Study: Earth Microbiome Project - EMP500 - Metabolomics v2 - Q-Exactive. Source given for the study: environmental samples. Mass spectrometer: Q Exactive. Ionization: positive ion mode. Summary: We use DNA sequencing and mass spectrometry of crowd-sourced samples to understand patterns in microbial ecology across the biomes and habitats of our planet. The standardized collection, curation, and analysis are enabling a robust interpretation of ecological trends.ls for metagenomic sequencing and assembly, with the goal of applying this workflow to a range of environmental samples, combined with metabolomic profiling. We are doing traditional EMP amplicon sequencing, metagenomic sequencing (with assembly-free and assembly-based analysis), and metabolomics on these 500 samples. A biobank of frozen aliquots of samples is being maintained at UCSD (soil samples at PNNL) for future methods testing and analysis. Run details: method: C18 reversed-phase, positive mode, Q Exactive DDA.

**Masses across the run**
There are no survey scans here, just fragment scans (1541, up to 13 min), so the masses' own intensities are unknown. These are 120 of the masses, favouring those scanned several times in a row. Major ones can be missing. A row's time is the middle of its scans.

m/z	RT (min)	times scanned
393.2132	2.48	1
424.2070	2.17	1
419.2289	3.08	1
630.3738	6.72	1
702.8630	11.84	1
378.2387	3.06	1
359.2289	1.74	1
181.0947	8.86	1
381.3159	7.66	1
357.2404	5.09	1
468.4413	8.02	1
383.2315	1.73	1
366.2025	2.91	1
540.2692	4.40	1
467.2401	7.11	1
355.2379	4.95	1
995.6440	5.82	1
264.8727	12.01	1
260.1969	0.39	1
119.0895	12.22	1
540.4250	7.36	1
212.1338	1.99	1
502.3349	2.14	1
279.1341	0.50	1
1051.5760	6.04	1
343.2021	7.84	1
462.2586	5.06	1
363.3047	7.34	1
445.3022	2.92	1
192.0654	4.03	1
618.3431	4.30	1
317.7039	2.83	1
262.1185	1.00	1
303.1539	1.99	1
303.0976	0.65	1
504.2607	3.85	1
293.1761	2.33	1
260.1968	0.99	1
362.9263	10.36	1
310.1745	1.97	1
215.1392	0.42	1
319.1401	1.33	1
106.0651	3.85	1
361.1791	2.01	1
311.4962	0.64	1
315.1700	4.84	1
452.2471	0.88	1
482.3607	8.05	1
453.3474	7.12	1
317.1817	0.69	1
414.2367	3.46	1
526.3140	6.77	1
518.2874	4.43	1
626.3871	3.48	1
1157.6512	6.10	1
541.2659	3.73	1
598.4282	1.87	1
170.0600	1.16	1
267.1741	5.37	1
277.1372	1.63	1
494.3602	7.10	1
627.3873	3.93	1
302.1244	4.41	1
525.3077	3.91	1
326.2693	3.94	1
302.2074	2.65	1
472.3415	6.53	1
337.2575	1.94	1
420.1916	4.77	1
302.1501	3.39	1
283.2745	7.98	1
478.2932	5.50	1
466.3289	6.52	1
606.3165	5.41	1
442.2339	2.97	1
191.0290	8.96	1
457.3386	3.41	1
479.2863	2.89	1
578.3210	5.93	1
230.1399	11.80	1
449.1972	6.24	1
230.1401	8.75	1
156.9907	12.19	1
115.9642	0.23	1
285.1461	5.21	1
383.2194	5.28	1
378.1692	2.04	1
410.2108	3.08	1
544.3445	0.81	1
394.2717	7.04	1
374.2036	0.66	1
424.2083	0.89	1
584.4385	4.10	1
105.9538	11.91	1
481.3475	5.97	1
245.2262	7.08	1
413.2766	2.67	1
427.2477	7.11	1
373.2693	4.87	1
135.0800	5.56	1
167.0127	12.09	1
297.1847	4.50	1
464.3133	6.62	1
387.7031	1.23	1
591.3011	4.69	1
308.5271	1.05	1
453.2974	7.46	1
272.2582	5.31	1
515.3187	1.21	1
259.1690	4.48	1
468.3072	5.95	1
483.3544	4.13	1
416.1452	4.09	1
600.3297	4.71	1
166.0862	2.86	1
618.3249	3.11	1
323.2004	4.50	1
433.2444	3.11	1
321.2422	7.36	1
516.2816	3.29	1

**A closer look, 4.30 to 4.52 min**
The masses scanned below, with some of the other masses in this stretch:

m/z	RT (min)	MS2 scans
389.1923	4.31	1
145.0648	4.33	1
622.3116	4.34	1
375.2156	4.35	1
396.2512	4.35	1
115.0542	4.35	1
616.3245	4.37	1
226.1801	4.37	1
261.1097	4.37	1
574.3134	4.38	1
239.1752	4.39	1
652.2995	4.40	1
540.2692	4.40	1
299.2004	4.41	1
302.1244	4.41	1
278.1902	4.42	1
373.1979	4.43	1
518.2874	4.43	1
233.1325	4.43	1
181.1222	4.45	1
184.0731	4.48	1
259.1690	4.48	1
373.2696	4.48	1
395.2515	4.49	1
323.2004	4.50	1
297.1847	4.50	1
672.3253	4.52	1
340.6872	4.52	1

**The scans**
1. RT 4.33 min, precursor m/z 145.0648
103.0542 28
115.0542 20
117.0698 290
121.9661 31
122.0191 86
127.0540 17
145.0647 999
Ion formula C10H9O+; adduct and structure open.

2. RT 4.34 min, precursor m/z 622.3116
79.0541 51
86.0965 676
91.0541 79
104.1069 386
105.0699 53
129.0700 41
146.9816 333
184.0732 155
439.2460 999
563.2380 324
Neutral losses: C3H9N to 563.2380. Tentatively the lipid PC 22:5;O (C30H50NO9P, [M+Na]+).

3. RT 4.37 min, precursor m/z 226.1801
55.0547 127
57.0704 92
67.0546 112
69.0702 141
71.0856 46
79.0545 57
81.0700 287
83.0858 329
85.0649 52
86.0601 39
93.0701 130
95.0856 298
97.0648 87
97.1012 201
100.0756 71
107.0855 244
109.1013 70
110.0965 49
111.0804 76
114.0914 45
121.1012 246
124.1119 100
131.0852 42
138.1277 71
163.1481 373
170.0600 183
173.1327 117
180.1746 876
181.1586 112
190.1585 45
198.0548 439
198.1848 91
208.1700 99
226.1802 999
Fragment formulas: 180.1746 C12H22N+, 163.1481 C12H19+, 95.0856 C7H11+, 83.0858 C6H11+. Ion formula C13H24NO2+; adduct and structure open.

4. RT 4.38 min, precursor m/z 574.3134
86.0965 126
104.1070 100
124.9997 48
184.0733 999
Ion formula C28H49NO9P+; adduct and structure open.

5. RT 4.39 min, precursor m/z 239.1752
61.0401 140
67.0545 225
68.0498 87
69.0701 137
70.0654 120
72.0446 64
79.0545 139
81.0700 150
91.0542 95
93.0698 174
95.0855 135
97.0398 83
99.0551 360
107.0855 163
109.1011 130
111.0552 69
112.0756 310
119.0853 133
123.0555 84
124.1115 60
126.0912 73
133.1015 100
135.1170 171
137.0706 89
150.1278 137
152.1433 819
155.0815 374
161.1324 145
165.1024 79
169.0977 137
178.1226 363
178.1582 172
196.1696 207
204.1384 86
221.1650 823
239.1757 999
Peaks explained: 221.1650 C13H21N2O+, 152.1433 C10H18N+. Ion formula C13H23N2O2+; adduct and structure open.

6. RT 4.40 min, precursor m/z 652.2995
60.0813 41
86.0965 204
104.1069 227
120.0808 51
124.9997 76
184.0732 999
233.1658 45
Low-mass fragments fit 120.0808 C8H10N+, 104.1069 C5H14NO+, 86.0965 C5H12N+. Possible markers: 104.1069 (choline).

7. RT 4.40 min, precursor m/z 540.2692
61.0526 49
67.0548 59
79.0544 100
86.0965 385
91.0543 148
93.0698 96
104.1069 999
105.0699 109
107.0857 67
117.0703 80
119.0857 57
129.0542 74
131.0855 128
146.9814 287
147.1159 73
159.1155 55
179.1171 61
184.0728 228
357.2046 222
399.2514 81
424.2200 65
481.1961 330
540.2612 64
Neutral losses: C3H9N to 481.1961. Low-mass fragments fit 131.0855 C10H11+, 105.0699 C8H9+, 104.1069 C5H14NO+, 91.0543 C7H7+, 86.0965 C5H12N+. Possible markers: 104.1069 (choline). Formula candidates: C25H44NNaO8P+ 0.10.

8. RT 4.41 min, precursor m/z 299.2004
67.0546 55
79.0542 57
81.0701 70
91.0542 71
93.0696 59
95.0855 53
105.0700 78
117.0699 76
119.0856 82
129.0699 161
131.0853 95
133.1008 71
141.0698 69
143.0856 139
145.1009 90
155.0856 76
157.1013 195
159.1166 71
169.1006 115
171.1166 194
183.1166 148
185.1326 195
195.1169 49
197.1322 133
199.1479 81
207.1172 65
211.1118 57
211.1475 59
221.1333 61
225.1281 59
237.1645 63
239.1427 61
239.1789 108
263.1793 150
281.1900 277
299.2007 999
Ion formula C20H27O2+; adduct and structure open.

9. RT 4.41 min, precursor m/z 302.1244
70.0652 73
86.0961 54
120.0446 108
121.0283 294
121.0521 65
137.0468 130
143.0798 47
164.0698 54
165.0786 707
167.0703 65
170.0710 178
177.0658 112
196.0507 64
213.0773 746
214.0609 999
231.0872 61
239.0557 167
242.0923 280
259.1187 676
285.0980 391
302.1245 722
Neutral losses: NH3 to 285.0980, HNCO to 259.1187. Fragments: 285.0980 C14H13N4O3+, 259.1187 C13H15N4O2+, 214.0609 C11H8N3O2+, 213.0773 C11H9N4O+. Ion C14H16N5O3+, likely [M+H]+ of C14H15N5O3; structure open.

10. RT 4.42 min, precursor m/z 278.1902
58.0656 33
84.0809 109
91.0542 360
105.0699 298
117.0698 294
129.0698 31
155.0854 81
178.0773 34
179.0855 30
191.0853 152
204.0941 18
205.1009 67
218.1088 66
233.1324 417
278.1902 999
Level 2: Amitriptyline | C20H23N | [M+H]+ | CN(C)CCC=C1c2ccccc2CCc2ccccc21

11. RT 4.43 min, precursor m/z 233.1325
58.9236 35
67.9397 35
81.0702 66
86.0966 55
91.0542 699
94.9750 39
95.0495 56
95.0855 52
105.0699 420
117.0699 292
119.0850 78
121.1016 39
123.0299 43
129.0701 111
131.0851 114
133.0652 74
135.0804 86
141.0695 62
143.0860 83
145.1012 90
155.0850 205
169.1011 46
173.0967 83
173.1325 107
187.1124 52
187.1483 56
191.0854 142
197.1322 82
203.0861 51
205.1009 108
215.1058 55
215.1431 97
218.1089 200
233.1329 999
Ion formula C18H17+; adduct and structure open.

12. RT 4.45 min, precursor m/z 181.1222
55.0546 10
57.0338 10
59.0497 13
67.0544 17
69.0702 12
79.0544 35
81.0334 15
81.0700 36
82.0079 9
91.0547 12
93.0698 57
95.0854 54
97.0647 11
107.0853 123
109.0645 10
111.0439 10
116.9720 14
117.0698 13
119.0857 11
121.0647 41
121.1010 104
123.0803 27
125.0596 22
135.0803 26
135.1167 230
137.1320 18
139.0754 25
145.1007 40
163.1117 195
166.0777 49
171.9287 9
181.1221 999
Assigned ions: 163.1117 C11H15O+, 135.1167 C10H15+, 121.1010 C9H13+, 107.0853 C8H11+. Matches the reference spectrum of Dihydroactinidiolide. Formula C11H16O2, ion [M+H]+, structure CC1(C)CCCC2(C)OC(=O)C=C12. Compound class: Organoheterocyclic compounds > Benzofurans.

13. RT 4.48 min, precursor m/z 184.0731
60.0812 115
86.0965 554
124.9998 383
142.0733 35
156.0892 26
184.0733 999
Phosphocholine, C[N+](C)(C)CCOP(=O)([O-])O; C5H15NO4P, [M]+. No standard was run.
Structure candidates for C5H14NO4P [M]+, most likely first: Phosphocholine, C[N+](C)(C)CCOP(=O)([O-])O, p=96% | other, p=4%

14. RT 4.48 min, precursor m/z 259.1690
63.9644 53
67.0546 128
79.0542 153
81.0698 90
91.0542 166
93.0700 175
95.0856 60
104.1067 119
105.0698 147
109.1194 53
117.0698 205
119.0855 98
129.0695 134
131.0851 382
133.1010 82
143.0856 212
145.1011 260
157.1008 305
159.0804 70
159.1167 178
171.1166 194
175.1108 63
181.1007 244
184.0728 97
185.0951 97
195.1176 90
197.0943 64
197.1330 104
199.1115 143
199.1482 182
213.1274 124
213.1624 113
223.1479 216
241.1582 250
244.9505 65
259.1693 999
Assigned product ions: 157.1008 C12H13+, 131.0851 C10H11+. Ion formula C17H23O2+; adduct and structure open.

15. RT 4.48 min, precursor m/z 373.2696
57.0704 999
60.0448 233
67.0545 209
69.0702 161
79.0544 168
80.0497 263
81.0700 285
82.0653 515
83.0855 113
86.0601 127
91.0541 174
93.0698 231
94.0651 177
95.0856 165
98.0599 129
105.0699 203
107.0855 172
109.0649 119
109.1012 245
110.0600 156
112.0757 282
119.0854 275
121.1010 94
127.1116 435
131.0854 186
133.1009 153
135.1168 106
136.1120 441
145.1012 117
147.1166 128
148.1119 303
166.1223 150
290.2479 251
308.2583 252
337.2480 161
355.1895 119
Neutral losses: 2 H2O to 337.2480. Low-mass fragments fit 148.1119 C10H14N+, 136.1120 C9H14N+, 127.1116 C8H15O+, 82.0653 C5H8N+, 57.0704 C4H9+. Formula candidates: C19H37N2O5+ 0.79. If right, neutral C19H36N2O5, [M+H]+.

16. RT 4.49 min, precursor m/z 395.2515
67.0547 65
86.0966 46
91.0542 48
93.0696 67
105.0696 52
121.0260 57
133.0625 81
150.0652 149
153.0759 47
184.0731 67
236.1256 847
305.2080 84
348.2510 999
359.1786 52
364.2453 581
Low-mass fragments fit 105.0696 C8H9+, 93.0696 C7H9+, 67.0547 C5H7+.

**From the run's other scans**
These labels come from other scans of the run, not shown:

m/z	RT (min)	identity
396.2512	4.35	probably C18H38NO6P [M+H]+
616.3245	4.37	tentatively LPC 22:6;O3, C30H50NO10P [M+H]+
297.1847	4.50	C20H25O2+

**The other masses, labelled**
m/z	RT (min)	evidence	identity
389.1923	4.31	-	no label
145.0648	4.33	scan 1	C10H9O+
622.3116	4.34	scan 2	tentatively PC 22:5;O, C30H50NO9P [M+Na]+
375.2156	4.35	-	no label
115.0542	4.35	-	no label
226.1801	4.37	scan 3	C13H24NO2+
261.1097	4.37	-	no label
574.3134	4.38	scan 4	C28H49NO9P+
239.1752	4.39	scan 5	C13H23N2O2+
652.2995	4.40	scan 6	no label
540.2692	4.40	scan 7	no label
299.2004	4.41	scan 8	C20H27O2+
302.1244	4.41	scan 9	probably C14H15N5O3 [M+H]+
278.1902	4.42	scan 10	putatively Amitriptyline, C20H23N [M+H]+
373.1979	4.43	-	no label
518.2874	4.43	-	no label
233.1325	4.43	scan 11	C18H17+
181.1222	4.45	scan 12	putatively Dihydroactinidiolide, C11H16O2 [M+H]+
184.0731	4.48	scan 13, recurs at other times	Phosphocholine, C5H15NO4P [M]+ (perhaps background, or a peak's tail)
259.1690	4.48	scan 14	C17H23O2+
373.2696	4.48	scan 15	no label
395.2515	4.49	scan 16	no label
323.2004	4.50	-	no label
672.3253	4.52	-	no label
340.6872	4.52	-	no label